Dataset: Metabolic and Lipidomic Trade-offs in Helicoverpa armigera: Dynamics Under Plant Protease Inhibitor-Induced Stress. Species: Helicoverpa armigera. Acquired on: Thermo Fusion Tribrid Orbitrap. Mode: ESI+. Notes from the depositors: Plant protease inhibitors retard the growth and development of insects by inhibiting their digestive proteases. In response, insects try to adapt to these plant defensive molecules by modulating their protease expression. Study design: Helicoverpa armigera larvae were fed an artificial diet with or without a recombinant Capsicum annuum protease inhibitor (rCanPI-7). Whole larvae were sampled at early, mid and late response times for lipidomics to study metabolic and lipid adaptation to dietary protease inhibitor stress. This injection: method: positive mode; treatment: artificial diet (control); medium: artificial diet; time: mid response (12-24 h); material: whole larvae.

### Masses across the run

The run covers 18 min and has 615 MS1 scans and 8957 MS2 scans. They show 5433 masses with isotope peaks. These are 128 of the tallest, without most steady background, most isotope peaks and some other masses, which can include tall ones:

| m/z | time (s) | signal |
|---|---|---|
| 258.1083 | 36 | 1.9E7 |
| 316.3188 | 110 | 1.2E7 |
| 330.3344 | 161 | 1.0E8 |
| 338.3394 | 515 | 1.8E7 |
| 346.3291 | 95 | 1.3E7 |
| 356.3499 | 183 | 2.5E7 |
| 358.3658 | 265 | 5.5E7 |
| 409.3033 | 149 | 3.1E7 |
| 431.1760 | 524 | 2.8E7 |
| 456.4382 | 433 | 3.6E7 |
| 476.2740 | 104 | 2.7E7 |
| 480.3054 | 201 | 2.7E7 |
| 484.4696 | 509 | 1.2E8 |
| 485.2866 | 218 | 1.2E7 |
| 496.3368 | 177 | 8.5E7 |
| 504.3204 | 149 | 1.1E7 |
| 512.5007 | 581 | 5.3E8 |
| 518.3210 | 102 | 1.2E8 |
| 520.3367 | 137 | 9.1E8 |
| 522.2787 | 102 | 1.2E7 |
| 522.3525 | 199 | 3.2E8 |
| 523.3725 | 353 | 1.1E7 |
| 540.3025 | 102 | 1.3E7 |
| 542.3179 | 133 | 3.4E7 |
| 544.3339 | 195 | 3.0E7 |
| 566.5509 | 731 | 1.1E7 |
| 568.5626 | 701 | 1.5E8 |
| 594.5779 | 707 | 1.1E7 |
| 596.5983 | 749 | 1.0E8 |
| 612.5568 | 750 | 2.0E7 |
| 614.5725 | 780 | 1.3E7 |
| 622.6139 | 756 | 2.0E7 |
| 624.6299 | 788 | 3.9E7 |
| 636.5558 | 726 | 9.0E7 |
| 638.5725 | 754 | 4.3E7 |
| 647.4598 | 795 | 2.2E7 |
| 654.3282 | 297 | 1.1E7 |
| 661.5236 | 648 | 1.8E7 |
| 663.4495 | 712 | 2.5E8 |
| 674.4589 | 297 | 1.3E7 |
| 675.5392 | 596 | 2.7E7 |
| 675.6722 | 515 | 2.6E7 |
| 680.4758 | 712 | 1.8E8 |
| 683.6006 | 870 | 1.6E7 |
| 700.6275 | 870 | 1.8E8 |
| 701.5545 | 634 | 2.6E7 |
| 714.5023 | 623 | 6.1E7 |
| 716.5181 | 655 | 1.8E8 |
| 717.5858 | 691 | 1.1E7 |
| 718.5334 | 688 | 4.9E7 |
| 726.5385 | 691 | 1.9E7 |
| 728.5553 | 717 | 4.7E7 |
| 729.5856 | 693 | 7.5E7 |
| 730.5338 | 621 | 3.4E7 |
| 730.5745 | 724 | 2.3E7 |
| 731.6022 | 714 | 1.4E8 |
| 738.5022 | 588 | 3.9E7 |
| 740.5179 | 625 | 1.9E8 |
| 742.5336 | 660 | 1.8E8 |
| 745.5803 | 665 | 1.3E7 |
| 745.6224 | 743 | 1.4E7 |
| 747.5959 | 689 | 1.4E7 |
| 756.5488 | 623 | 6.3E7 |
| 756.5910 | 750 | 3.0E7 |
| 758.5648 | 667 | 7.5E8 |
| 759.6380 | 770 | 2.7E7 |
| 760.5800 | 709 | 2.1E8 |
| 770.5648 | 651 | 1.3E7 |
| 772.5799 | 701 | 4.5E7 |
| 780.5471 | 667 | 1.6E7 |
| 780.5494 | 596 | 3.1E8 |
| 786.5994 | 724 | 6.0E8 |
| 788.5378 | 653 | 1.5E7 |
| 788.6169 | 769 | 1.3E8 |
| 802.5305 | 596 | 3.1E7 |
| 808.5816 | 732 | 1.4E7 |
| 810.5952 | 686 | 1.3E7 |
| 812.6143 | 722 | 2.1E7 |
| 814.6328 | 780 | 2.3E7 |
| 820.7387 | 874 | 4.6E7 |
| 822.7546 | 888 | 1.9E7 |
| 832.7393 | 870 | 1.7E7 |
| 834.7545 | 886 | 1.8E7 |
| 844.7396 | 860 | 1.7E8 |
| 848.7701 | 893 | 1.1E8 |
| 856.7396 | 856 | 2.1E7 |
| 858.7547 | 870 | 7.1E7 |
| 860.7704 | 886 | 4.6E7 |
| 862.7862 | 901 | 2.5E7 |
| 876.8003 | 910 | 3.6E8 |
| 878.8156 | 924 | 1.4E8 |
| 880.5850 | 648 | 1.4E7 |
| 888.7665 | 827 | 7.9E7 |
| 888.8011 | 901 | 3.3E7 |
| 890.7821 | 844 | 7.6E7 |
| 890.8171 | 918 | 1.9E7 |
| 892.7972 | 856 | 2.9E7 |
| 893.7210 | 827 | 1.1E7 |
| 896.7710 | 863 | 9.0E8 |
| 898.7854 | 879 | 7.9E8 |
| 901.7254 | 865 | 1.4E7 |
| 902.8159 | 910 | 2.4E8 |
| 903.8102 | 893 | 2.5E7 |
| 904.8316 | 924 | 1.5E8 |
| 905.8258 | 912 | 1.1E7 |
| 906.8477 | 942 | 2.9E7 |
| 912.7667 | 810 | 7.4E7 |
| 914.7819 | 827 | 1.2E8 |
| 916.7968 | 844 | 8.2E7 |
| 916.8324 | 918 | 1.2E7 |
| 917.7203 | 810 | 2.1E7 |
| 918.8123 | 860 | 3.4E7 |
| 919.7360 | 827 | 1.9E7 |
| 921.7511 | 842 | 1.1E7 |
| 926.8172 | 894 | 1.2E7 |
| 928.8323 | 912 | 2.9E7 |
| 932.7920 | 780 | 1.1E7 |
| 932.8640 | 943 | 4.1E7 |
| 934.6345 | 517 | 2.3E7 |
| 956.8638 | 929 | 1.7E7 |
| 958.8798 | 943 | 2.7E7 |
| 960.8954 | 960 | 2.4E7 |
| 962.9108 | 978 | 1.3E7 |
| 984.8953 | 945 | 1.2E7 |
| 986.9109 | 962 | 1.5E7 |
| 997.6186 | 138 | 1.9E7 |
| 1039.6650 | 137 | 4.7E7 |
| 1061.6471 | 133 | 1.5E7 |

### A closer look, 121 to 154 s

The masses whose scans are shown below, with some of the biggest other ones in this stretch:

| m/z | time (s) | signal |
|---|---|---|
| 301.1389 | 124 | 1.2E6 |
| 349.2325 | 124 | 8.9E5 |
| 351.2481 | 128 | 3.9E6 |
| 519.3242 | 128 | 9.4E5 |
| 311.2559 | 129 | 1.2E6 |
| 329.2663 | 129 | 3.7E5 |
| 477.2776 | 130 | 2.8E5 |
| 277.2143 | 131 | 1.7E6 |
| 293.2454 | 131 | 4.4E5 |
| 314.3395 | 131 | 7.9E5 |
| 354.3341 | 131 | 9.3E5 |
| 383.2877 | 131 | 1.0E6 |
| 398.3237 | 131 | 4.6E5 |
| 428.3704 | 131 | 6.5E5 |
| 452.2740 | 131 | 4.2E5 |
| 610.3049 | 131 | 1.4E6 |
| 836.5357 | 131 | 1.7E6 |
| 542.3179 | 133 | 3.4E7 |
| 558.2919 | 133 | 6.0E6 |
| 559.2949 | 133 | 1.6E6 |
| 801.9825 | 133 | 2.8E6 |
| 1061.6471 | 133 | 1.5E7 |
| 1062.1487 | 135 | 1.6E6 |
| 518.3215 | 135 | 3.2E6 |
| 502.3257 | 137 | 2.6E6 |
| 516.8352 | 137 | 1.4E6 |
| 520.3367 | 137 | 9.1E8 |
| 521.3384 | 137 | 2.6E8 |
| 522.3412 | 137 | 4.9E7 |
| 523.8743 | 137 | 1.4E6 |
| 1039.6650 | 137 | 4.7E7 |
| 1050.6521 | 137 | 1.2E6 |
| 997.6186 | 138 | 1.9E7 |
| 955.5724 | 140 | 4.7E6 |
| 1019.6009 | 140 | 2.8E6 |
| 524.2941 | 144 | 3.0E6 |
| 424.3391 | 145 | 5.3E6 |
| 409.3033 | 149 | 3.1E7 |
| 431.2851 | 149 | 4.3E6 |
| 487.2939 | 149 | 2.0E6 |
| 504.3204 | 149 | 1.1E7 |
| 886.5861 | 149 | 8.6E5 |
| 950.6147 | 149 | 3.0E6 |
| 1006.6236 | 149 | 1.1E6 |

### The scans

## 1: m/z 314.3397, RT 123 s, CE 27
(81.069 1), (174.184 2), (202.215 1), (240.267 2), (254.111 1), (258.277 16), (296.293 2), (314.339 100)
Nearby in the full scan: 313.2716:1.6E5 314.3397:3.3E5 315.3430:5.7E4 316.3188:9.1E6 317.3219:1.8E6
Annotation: Tentative composition C20H44NO+.
Annotated peaks:
  174.184 C10H24NO+
  202.215 C12H28NO+
  240.267 C16H34N+
  258.277 C16H36NO+
  314.339 precursor

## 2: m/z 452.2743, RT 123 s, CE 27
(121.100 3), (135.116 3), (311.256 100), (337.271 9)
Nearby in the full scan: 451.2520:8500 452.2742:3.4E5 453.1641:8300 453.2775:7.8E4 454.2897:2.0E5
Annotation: Lipid: LPE 16:1 (C21H42NO7P, [M+H]+).
Annotated peaks:
  311.256 C19H35O3+

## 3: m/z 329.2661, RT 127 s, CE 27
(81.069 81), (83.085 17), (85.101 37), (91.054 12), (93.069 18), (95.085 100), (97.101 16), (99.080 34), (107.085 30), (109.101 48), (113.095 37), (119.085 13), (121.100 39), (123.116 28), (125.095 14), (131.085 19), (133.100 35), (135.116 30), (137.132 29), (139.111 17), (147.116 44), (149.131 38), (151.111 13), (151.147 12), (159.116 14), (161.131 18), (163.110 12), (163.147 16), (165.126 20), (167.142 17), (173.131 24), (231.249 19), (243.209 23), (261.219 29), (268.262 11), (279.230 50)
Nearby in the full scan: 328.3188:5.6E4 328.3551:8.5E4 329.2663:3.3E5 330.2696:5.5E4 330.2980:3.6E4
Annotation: A weak lead: FA 18:1;O2 methyl ester, C19H36O4, [M+H]+.
Annotated peaks:
  81.069 C6H9+
  83.085 C6H11+
  85.101 C6H13+
  91.054 C7H7+
  93.069 C7H9+
  95.085 C7H11+
  97.101 C7H13+
  99.080 C6H11O+
  107.085 C8H11+
  109.101 C8H13+
  113.095 C7H13O+
  119.085 C9H11+
  121.100 C9H13+
  123.116 C9H15+
  125.095 C8H13O+
  131.085 C10H11+
  133.100 C10H13+
  135.116 C10H15+
  137.132 C10H17+
  139.111 C9H15O+
  147.116 C11H15+
  149.131 C11H17+
  151.111 C10H15O+
  151.147 C11H19+
  159.116 C12H15+
  161.131 C12H17+
  163.110 C11H15O+
  163.147 C12H19+
  165.126 C11H17O+
  167.142 C11H19O+
  173.131 C13H17+
  243.209 C18H27+
  261.219 C18H29O+
  279.230 C18H31O2+

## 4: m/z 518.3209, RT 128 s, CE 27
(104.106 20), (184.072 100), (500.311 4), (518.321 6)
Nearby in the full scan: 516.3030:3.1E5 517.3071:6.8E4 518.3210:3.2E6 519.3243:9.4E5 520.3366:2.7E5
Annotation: C26H49NO7P+; most likely C26H48NO7P as [M+H]+. No structure assigned. Class: Glycerophospholipids.
Annotated peaks:
  104.106 C5H14NO+
  184.072 C5H15NO4P+
  500.311 C26H47NO6P+
  518.321 precursor

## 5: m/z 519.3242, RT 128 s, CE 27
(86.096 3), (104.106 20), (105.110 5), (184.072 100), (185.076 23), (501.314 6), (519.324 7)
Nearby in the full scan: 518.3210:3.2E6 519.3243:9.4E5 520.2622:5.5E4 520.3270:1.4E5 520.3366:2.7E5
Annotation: Probably LPC 18:3, C26H48NO7P, as [M+H]+. The selected precursor is its M+1 isotope peak.

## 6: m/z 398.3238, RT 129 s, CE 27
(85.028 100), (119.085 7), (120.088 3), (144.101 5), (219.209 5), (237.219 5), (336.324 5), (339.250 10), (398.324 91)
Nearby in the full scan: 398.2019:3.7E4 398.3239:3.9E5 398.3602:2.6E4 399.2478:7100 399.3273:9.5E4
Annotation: Lipid: CAR 16:1 (C23H43NO4, [M+H]+). Double-bond position and branching are not determined.
Annotated peaks:
  85.028 C4H5O2+
  119.085 C9H11+
  144.101 C7H14NO2+
  219.209 C16H27+
  237.219 C16H29O+
  336.324 C22H42NO+
  339.250 C20H35O4+
  398.324 precursor

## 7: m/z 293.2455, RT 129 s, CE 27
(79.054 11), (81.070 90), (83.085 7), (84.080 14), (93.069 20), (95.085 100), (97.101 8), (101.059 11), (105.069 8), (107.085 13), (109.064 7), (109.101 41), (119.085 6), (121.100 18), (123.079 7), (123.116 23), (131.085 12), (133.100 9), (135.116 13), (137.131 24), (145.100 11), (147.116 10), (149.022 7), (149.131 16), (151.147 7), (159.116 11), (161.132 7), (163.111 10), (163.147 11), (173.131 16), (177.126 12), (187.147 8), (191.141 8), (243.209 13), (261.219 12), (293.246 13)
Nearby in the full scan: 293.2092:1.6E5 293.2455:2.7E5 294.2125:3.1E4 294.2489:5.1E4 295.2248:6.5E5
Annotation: Elutes with scan 3, and the two masses fit one molecule, C19H36O4, as [M+H]+ there and [M+H-2H2O]+ here. Going by this scan only: [M+H]+ of FA 18:3 methyl ester, C19H32O2; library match, given at the level the spectrum supports.
Annotated peaks:
  79.054 C6H7+
  81.070 C6H9+
  83.085 C6H11+
  93.069 C7H9+
  95.085 C7H11+
  97.101 C7H13+
  105.069 C8H9+
  107.085 C8H11+
  109.101 C8H13+
  119.085 C9H11+
  121.100 C9H13+
  123.079 C8H11O+
  123.116 C9H15+
  131.085 C10H11+
  133.100 C10H13+
  135.116 C10H15+
  137.131 C10H17+
  145.100 C11H13+
  147.116 C11H15+
  149.131 C11H17+
  151.147 C11H19+
  159.116 C12H15+
  161.132 C12H17+
  163.111 C11H15O+
  163.147 C12H19+
  177.126 C12H17O+
  243.209 C18H27+
  261.219 C18H29O+
  293.246 precursor

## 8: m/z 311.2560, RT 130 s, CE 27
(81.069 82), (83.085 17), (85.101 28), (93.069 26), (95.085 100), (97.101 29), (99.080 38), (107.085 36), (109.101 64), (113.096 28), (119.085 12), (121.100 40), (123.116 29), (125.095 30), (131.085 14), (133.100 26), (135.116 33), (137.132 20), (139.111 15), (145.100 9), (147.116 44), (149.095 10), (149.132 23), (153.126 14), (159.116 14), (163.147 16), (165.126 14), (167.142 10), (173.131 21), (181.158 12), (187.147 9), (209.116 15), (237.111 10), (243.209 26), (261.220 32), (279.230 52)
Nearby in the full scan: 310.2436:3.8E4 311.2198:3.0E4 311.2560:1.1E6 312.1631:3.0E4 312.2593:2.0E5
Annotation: Appears at about the same time as scan 3, and the two masses fit one molecule, C19H36O4, as [M+H]+ there and [M+H-H2O]+ here. So this ion is probably C19H35O3+.
Annotated peaks:
  81.069 C6H9+
  83.085 C6H11+
  85.101 C6H13+
  93.069 C7H9+
  95.085 C7H11+
  97.101 C7H13+
  99.080 C6H11O+
  107.085 C8H11+
  109.101 C8H13+
  113.096 C7H13O+
  119.085 C9H11+
  121.100 C9H13+
  123.116 C9H15+
  131.085 C10H11+
  133.100 C10H13+
  135.116 C10H15+
  137.132 C10H17+
  145.100 C11H13+
  147.116 C11H15+
  149.132 C11H17+
  153.126 C10H17O+
  159.116 C12H15+
  163.147 C12H19+
  165.126 C11H17O+
  167.142 C11H19O+
  181.158 C12H21O+
  243.209 C18H27+
  261.220 C18H29O+
  279.230 C18H31O2+

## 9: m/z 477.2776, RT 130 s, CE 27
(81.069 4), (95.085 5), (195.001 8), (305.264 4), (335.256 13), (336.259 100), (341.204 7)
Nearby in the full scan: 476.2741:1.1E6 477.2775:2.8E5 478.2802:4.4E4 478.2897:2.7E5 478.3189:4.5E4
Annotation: The ion is C23H43NO7P+. The selected precursor is its M+1 isotope peak.

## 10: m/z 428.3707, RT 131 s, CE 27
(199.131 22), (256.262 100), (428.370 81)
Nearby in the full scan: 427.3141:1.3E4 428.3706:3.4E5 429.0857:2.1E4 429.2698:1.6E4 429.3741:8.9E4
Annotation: Level 4: C25H50NO4+.
Annotated peaks:
  199.131 C11H19O3+
  256.262 C16H34NO+
  428.370 precursor

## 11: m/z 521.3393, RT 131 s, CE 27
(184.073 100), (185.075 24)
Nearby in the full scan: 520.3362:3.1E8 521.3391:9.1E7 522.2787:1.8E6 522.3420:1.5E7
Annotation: Probably LPC 18:2, C26H50NO7P, as [M+H]+. The selected precursor is its M+1 isotope peak.

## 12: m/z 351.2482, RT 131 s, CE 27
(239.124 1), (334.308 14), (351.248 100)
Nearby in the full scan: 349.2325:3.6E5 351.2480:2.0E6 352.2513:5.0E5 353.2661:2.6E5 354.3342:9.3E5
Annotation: Comes out with scan 3, and together they fit one molecule, C19H36O4, as [M+H]+ there and [M+Na]+ here. So this ion is probably C19H36NaO4+.

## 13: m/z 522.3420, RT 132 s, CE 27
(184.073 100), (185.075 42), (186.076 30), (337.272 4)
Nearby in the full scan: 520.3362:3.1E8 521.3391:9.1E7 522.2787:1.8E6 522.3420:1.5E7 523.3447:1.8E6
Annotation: A weak lead: LPC 18:2, C26H50NO7P, [M+H]+. The selected precursor is its M+2 isotope peak.

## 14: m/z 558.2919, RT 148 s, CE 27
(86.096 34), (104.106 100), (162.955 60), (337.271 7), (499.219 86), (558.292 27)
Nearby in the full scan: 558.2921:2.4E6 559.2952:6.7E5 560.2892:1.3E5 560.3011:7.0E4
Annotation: Probably LPC 18:2, C26H50NO7P, as [M+K]+.
Annotated peaks:
  86.096 C5H12N+
  104.106 C5H14NO+
  162.955 C2H5KO4P+
  337.271 C21H37O3+
  499.219 C23H41KO7P+
  558.292 precursor

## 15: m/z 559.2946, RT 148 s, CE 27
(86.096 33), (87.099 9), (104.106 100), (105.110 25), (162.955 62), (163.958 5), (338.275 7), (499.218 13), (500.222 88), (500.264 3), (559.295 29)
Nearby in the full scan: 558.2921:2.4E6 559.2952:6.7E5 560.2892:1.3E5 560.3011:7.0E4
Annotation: Probably LPC 18:2, C26H50NO7P, as [M+K]+. The selected precursor is its M+1 isotope peak.

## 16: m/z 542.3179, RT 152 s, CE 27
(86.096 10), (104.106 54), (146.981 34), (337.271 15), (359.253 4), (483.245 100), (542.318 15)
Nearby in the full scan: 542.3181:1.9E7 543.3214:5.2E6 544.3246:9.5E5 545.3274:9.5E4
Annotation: Appears at about the same time as scan 14, and together they fit one molecule, C26H50NO7P, as [M+K]+ there and [M+Na]+ here. That would make the ion C26H50NNaO7P+.
Annotated peaks:
  86.096 C5H12N+
  104.106 C5H14NO+
  146.981 C2H5NaO4P+
  483.245 C23H41NaO7P+
  542.318 precursor

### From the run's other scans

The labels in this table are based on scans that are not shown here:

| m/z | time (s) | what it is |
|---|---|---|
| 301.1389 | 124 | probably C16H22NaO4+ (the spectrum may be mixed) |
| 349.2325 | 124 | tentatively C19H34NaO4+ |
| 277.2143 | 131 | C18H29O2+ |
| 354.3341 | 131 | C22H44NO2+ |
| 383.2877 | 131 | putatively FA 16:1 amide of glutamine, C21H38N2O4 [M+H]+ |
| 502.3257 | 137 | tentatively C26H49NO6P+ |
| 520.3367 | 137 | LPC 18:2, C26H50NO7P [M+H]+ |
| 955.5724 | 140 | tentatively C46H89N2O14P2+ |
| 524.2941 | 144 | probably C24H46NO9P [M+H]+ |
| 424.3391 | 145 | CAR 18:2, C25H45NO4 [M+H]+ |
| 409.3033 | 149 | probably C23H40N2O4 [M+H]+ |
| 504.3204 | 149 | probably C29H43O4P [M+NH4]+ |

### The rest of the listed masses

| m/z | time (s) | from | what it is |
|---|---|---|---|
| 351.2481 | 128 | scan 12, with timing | probably [M+Na]+ of the molecule that gives 329.2663 (tentatively FA 18:1;O2 methyl ester) |
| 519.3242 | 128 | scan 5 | perhaps an isotope peak of C26H49NO7P+ |
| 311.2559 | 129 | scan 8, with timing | probably [M+H-H2O]+ of the molecule that gives 329.2663 (tentatively FA 18:1;O2 methyl ester) |
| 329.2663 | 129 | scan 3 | tentatively FA 18:1;O2 methyl ester, C19H36O4 [M+H]+ |
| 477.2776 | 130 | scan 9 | perhaps an isotope peak of C23H43NO7P+ |
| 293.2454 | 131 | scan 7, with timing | putatively FA 18:3 methyl ester, C19H32O2 [M+H]+, though it may just be [M+H-2H2O]+ of the molecule that gives 329.2663 (tentatively FA 18:1;O2 methyl ester) |
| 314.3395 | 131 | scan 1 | tentatively C20H44NO+ |
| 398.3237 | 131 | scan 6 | CAR 16:1, C23H43NO4 [M+H]+ |
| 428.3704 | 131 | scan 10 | C25H50NO4+ |
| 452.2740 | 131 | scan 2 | LPE 16:1, C21H42NO7P [M+H]+ |
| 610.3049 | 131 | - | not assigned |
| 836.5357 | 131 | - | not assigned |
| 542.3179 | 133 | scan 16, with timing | probably [M+Na]+ of the molecule that gives 558.2919 (likely LPC 18:2) |
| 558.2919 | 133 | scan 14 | likely LPC 18:2, C26H50NO7P [M+K]+ |
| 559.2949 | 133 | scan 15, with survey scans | probably an isotope peak of 558.2919 |
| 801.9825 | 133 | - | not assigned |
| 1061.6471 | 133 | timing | probably [2M+Na]+ of the molecule that gives 558.2919 (likely LPC 18:2) |
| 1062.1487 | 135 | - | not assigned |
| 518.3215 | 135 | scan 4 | probably C26H48NO7P [M+H]+ |
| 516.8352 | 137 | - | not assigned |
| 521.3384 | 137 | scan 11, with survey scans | probably an isotope peak of 520.3367 |
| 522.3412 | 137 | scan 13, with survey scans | probably an isotope peak of 520.3367 |
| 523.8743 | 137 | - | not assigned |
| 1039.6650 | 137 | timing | probably [2M+H]+ of the molecule that gives 520.3367 (LPC 18:2) |
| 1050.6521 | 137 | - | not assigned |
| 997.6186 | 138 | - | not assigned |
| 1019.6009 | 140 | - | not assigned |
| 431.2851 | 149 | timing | probably [M+Na]+ of the molecule that gives 409.3033 (C23H40N2O4) |
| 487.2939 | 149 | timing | probably [M+H]+ of the molecule that gives 504.3204 (C29H43O4P) |
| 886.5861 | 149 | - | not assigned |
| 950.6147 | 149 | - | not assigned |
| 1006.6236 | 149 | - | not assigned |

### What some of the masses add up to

- At 129 s, 3 masses probably come from one molecule, tentatively FA 18:1;O2 methyl ester (C19H36O4): 329.2663 [M+H]+, 351.2481 [M+Na]+ and 311.2559 [M+H-H2O]+.
- At 133 s, 3 masses probably come from one molecule, likely LPC 18:2 (C26H50NO7P): 558.2919 [M+K]+, 542.3179 [M+Na]+ and 1061.6471 [2M+Na]+.
- At 137 s, 2 masses probably come from one molecule, LPC 18:2 (C26H50NO7P): 520.3367 [M+H]+ and 1039.6650 [2M+H]+.
- At 149 s, 2 masses probably come from one molecule, C23H40N2O4: 409.3033 [M+H]+ and 431.2851 [M+Na]+.
- At 149 s, 2 masses probably come from one molecule, C29H43O4P: 504.3204 [M+NH4]+ and 487.2939 [M+H]+.